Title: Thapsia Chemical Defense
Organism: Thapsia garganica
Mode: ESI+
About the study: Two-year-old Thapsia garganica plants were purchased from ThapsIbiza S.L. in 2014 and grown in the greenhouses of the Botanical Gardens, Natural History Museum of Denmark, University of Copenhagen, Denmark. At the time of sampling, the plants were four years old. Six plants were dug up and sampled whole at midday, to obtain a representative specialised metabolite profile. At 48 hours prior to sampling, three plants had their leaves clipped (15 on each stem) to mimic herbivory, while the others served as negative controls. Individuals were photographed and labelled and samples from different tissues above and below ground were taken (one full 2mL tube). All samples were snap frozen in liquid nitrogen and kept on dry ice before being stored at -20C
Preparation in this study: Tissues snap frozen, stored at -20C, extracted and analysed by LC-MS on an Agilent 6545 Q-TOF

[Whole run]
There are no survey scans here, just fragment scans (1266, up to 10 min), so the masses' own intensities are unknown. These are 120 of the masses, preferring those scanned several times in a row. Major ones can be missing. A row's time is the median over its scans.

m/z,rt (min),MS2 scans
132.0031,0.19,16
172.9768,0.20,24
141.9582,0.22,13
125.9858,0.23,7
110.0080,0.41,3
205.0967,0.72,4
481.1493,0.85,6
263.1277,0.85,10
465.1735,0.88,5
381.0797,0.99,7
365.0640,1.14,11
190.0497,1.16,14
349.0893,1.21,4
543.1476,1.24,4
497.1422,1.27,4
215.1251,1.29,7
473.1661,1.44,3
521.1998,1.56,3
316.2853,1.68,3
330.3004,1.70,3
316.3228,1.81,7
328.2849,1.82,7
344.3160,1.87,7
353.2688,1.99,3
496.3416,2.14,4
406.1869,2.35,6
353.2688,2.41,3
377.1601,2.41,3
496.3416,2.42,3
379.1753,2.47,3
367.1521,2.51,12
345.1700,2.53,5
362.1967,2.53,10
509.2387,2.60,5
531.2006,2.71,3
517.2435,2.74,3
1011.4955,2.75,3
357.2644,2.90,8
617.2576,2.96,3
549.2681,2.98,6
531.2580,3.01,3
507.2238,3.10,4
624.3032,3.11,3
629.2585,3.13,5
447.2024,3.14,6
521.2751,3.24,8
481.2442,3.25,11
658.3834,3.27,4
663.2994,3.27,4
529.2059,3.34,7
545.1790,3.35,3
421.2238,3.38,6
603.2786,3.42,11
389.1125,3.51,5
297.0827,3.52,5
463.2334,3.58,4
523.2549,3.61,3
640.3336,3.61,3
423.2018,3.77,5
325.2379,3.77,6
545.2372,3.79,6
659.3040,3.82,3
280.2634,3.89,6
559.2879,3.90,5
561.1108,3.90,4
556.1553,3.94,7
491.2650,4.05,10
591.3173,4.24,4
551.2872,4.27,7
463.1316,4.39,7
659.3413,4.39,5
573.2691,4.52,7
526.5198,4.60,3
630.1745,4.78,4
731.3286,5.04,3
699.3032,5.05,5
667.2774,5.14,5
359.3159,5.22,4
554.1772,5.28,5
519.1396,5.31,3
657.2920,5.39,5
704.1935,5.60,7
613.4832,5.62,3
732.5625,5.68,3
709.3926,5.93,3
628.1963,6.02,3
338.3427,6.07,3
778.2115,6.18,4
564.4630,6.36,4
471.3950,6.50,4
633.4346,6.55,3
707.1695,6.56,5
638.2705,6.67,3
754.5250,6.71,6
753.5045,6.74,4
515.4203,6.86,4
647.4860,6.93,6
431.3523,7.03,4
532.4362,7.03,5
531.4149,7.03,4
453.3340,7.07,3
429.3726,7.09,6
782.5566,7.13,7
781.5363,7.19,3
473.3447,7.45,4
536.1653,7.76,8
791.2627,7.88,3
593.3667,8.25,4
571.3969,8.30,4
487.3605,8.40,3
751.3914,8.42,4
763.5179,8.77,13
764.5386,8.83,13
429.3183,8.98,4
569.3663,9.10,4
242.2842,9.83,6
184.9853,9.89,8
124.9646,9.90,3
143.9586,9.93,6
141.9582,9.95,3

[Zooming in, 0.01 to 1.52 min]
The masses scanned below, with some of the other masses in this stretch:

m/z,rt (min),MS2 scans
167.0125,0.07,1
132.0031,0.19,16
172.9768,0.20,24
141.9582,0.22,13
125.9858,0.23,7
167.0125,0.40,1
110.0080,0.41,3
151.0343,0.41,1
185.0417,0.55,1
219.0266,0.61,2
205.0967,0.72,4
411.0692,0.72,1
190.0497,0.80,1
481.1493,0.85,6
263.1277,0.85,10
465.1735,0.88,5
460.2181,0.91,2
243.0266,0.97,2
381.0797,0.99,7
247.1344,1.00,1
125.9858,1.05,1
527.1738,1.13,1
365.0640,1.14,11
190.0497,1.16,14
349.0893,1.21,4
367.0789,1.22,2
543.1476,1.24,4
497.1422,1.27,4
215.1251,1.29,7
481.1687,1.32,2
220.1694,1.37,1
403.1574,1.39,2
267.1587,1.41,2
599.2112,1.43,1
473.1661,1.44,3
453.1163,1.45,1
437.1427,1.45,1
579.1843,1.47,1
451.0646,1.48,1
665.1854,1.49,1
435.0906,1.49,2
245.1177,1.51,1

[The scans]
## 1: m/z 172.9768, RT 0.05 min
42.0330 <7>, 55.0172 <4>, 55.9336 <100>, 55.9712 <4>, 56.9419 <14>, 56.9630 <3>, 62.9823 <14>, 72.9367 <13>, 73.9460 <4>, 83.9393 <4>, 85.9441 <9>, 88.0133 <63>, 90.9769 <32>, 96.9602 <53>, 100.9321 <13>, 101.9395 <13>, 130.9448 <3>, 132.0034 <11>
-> Reads as inorganic or metal-containing ion.

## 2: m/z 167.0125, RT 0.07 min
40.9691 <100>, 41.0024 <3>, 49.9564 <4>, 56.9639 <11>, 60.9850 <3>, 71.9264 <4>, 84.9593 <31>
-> Reads as inorganic or metal-containing ion.

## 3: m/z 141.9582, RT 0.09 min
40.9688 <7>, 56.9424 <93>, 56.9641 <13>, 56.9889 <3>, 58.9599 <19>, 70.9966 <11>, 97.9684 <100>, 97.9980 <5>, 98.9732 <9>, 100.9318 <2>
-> Reads as inorganic or metal-containing ion.

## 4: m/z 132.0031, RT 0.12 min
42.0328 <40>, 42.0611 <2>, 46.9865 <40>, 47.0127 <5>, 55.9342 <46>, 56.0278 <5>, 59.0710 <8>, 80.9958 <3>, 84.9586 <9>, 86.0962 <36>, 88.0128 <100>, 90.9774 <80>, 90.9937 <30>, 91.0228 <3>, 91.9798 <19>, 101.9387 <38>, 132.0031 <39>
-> Likely salt cluster ion: C3H4NO2Na2+. A better scan would help confirm this.

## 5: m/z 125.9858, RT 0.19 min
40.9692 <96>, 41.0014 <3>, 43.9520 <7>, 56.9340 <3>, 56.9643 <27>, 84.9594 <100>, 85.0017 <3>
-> Reads as inorganic or metal-containing ion.

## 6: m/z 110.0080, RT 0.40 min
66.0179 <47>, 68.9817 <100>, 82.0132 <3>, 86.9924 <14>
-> Likely magnesium adduct ion: MgC3H4NO2+.

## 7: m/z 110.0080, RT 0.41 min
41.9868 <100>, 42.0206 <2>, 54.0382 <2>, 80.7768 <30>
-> Best ion formula, uncertain: CH4NO5+. A better scan would help confirm this. Some main peaks are unassigned, so the spectrum may be mixed.

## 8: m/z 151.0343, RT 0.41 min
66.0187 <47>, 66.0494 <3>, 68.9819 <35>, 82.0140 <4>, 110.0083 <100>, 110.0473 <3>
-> Best ion formula, uncertain: C3H7N2O5+. Another ion of the same compound would help confirm this.
Annotated peaks:
110.0083 CH4NO5+ loss of C2H3N

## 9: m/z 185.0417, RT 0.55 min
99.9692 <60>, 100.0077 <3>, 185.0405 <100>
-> Best ion formula, uncertain: C6H10NaO5+. May be an in-source fragment.

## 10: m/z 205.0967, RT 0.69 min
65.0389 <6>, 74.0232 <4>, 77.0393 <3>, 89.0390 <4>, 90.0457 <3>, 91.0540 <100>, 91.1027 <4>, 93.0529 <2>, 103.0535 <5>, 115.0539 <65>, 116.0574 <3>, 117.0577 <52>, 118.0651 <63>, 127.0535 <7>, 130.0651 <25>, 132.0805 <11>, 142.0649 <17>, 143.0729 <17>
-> Ion C11H13N2O2+, likely [M+H]+ of C11H12N2O2; structure open.
Annotated peaks:
143.0729 C10H9N+•
142.0649 C10H8N+ loss of CH5NO2
132.0805 C9H10N+ loss of C2H3NO2
130.0651 C9H8N+ loss of C2H5NO2
127.0535 C10H7+ loss of CH6N2O2
118.0651 C8H8N+ loss of C3H5NO2
117.0577 C8H7N+•
115.0539 C9H7+ loss of C2H6N2O2
103.0535 C8H7+ loss of C3H6N2O2
91.0540 C7H7+ loss of C4H6N2O2
89.0390 C7H5+ loss of C4H8N2O2
65.0389 C5H5+ loss of C6H8N2O2

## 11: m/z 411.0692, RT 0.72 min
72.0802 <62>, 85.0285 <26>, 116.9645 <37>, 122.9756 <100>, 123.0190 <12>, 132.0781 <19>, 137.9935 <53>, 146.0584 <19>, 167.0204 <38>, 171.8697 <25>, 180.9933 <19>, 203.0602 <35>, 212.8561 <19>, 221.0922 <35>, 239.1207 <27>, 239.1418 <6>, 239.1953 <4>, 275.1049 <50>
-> Fragments with one fitting formula: 85.0285 C4H5O2+, 72.0802 C4H10N+. Formula: undetermined. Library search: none.

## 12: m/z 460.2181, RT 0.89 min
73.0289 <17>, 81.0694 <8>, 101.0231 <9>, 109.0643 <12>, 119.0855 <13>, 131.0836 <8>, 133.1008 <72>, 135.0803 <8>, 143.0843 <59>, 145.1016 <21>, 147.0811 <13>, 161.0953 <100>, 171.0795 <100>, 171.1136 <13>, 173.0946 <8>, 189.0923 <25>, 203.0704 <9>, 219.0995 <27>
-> Ion C21H34NO10+, likely [M+NH4]+ of C21H30O10; structure open.
Annotated peaks:
219.0995 C13H15O3+
203.0704 C12H11O3+
173.0946 C12H13O+
171.0795 C12H11O+
161.0953 C11H13O+
147.0811 C10H11O+
145.1016 C11H13+
143.0843 C11H11+
135.0803 C9H11O+
133.1008 C10H13+
119.0855 C9H11+
109.0643 C7H9O+
101.0231 C4H5O3+
81.0694 C6H9+
73.0289 C3H5O2+

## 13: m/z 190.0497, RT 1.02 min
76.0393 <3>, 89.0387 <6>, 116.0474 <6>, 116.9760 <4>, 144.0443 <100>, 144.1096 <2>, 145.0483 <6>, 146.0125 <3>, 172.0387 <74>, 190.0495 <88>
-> Likely Kynurenic acid, O=C(O)c1cc(=O)c2ccccc2[nH]1 (C10H7NO3, [M+H]+).
Ranked candidates for C10H7NO3 [M+H]+:
77% Kynurenic acid, O=C(O)c1cc(=O)c2ccccc2[nH]1
4% 8-hydroxy-2-quinolinecarboxylic acid, O=C(O)c1ccc2cccc(O)c2n1
19% not listed
Annotated peaks:
190.0495 C10H8NO3+ precursor
172.0387 C10H6NO2+ loss of H2O
144.0443 C9H6NO+ loss of CH2O2
89.0387 C7H5+ loss of C3H3NO3

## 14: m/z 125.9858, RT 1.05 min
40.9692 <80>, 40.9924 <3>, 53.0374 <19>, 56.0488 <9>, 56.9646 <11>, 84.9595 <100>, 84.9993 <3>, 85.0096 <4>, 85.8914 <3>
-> Reads as inorganic or metal-containing ion.

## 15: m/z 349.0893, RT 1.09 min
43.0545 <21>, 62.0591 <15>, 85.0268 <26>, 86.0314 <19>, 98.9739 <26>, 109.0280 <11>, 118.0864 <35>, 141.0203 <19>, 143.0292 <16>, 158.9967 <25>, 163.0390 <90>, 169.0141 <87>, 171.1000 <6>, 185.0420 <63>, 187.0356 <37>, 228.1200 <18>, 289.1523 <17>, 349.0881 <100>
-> Ion C15H18NaO8+, likely [M+Na]+ of C15H18O8; structure open.

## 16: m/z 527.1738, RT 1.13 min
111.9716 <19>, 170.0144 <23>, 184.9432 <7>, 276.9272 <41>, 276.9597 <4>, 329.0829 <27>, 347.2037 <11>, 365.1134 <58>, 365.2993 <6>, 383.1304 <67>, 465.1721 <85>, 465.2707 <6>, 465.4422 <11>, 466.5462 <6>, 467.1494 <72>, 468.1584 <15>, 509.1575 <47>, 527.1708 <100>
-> Best ion formula, uncertain: C22H32NaO13+.
Ranked candidates for C22H32O13 [M+Na]+:
10% 5,6-O-Isopropylidee-phlorigidoside B, COC(=O)C1=COC(OC2OC(CO)C(O)C(O)C2O)C2C(C)(OC(C)=O)CC3OC(C)(C)OC132
90% not listed
Annotated peaks:
527.1708 C22H32NaO13+ precursor
467.1494 C20H28NaO11+ loss of C2H4O2
465.1721 C21H30NaO10+ loss of CH2O3
329.0829 C12H18NaO9+ loss of C10H14O4

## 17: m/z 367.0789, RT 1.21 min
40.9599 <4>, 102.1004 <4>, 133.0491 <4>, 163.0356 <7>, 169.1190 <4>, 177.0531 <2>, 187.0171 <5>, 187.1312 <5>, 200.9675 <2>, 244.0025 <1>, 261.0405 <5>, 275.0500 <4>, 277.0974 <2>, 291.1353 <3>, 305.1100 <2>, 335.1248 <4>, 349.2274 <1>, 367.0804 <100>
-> Best ion formula, uncertain: C18H16NaO7+.

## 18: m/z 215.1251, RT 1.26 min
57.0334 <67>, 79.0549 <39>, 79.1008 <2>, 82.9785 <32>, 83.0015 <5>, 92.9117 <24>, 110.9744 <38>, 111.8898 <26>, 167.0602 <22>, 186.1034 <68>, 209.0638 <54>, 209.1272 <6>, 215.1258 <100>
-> Formula: undetermined. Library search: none.

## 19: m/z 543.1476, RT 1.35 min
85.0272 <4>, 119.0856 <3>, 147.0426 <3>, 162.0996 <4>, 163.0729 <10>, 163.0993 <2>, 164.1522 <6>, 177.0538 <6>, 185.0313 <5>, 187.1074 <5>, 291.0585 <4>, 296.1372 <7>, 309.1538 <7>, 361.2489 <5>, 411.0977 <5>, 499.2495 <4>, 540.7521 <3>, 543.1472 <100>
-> Best ion formula, uncertain: C25H28NaO12+.

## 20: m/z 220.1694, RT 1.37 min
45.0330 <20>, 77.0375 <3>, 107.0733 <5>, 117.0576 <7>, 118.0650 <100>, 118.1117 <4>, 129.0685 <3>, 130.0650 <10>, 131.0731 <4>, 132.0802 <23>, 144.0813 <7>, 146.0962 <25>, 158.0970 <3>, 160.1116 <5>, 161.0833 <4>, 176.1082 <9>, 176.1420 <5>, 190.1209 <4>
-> Ion C14H22NO+, likely [M+H]+ of C14H21NO; structure open.
Annotated peaks:
176.1420 C12H18N+ loss of C2H4O
160.1116 C11H14N+ loss of C3H8O
146.0962 C10H12N+ loss of C4H10O
132.0802 C9H10N+ loss of C5H12O
118.0650 C8H8N+ loss of C6H14O
45.0330 C2H5O+ loss of C12H17N

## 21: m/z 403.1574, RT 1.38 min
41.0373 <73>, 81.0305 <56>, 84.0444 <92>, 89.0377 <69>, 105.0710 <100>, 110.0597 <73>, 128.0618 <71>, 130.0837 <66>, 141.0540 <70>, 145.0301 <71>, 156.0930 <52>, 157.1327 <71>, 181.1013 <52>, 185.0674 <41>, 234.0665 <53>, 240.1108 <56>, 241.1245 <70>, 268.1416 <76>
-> Best ion formula, uncertain: C16H28NaO10+. A better scan would help confirm this.

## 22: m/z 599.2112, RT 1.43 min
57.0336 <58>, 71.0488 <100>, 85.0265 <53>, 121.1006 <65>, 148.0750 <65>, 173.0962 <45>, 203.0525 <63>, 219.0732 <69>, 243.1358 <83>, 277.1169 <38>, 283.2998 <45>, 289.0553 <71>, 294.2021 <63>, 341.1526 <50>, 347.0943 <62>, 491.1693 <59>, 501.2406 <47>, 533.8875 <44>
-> Fragments with one fitting formula: 121.1006 C9H13+, 57.0336 C3H5O+. Formula: undetermined. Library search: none.

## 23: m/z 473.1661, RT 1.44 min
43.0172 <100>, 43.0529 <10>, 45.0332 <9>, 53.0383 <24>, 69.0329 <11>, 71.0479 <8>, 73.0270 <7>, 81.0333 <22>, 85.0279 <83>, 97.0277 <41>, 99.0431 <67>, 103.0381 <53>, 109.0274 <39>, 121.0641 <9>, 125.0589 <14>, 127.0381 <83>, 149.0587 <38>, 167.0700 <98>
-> Composition C21H29O12+; not identified further. Likely class: Saccharolipids.
Annotated peaks:
167.0700 C9H11O3+
149.0587 C9H9O2+
127.0381 C6H7O3+
125.0589 C7H9O2+
121.0641 C8H9O+
109.0274 C6H5O2+
103.0381 C4H7O3+
99.0431 C5H7O2+
97.0277 C5H5O2+
85.0279 C4H5O2+
81.0333 C5H5O+
73.0270 C3H5O2+
71.0479 C4H7O+
69.0329 C4H5O+
53.0383 C4H5+
45.0332 C2H5O+
43.0529 C3H7+
43.0172 C2H3O+

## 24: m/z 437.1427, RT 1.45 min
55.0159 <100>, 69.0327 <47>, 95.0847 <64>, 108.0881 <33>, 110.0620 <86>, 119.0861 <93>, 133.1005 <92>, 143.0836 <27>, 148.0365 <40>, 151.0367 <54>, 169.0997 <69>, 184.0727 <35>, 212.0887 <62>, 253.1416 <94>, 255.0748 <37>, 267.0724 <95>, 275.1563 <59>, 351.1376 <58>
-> Fragments with one fitting formula: 133.1005 C10H13+, 119.0861 C9H11+, 95.0847 C7H11+. Formula: undetermined. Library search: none.

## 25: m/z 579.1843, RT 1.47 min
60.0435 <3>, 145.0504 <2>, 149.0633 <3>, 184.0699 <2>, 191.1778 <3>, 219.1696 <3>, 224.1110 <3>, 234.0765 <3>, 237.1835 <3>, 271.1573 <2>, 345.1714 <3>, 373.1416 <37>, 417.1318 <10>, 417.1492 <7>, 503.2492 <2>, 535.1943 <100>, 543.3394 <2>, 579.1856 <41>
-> Best ion formula, uncertain: C26H36KO12+. Another ion of the same compound would help confirm this.
Annotated peaks:
579.1856 C26H36KO12+ precursor
535.1943 C25H36KO10+ loss of CO2
417.1492 C17H30KO9+ loss of C9H6O3
417.1318 C20H26KO7+ loss of C6H10O5

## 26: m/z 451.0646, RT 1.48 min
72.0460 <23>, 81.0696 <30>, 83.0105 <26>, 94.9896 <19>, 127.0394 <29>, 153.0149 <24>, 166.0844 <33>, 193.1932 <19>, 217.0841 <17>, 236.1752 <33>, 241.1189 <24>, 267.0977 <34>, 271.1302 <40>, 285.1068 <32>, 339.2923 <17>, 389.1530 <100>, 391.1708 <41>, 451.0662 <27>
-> Fragments with one fitting formula: 127.0394 C6H7O3+, 81.0696 C6H9+. Formula: undetermined. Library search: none.

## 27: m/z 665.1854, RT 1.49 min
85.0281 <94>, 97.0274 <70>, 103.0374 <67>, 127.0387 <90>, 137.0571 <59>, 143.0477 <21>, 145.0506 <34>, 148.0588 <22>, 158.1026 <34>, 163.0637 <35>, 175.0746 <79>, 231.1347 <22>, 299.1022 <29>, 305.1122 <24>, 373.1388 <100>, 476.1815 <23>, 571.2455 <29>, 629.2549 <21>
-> Fragments with one fitting formula: 85.0281 C4H5O2+. Formula: undetermined. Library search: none.

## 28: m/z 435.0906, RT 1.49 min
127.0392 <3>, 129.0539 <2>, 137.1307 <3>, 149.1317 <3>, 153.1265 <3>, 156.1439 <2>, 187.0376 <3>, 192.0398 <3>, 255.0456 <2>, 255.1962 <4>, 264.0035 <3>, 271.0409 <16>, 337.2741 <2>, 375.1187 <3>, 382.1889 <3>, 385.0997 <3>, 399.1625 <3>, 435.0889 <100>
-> Best ion formula, uncertain: C18H20NaO11+.
Annotated peaks:
435.0889 C18H20NaO11+ precursor
271.0409 C9H12NaO8+ loss of C9H8O3
255.0456 C9H12NaO7+ loss of C9H8O4
187.0376 C11H7O3+
153.1265 C10H17O+
149.1317 C11H17+
129.0539 C6H9O3+
127.0392 C6H7O3+

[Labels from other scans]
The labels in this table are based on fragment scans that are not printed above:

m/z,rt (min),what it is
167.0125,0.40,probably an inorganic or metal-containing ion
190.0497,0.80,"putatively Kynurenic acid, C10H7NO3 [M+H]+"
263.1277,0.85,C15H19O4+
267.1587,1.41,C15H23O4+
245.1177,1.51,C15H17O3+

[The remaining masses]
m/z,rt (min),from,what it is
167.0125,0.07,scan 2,probably an inorganic or metal-containing ion
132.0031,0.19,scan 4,probably a salt cluster ion
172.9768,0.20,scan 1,probably an inorganic or metal-containing ion
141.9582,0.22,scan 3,probably an inorganic or metal-containing ion
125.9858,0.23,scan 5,probably an inorganic or metal-containing ion
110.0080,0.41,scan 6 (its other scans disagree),probably a magnesium adduct ion
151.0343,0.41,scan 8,tentatively C3H7N2O5+
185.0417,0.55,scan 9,tentatively C6H10NaO5+
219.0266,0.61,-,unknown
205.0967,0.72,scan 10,probably C11H12N2O2 [M+H]+
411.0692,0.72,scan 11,unknown
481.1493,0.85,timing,probably [M+K]+ of the molecule that gives 460.2181 (C21H30O10)
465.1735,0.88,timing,probably [M+Na]+ of the molecule that gives 460.2181 (C21H30O10)
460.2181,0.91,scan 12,probably C21H30O10 [M+NH4]+
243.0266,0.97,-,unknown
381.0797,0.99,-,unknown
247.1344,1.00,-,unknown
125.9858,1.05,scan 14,probably an inorganic or metal-containing ion
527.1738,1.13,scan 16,tentatively C22H32NaO13+
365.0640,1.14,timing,probably [M+K]+ of the molecule that gives 349.0893 (C15H18O8)
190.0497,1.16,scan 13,"likely Kynurenic acid, C10H7NO3 [M+H]+"
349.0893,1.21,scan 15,probably C15H18O8 [M+Na]+
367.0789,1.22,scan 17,tentatively C18H16NaO7+
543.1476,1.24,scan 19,tentatively C25H28NaO12+
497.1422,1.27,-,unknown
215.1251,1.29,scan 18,unknown
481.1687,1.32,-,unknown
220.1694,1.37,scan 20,probably C14H21NO [M+H]+
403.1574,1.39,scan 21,tentatively C16H28NaO10+
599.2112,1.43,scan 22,unknown
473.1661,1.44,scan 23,C21H29O12+
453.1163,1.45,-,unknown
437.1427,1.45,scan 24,unknown
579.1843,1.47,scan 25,tentatively C26H36KO12+
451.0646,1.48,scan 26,unknown
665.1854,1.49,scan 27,unknown
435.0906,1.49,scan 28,tentatively C18H20NaO11+

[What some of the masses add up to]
- At 0.91 min, 3 masses probably come from one molecule, C21H30O10: 460.2181 [M+NH4]+, 465.1735 [M+Na]+ and 481.1493 [M+K]+.
- At 1.21 min, 2 masses probably come from one molecule, C15H18O8: 349.0893 [M+Na]+ and 365.0640 [M+K]+.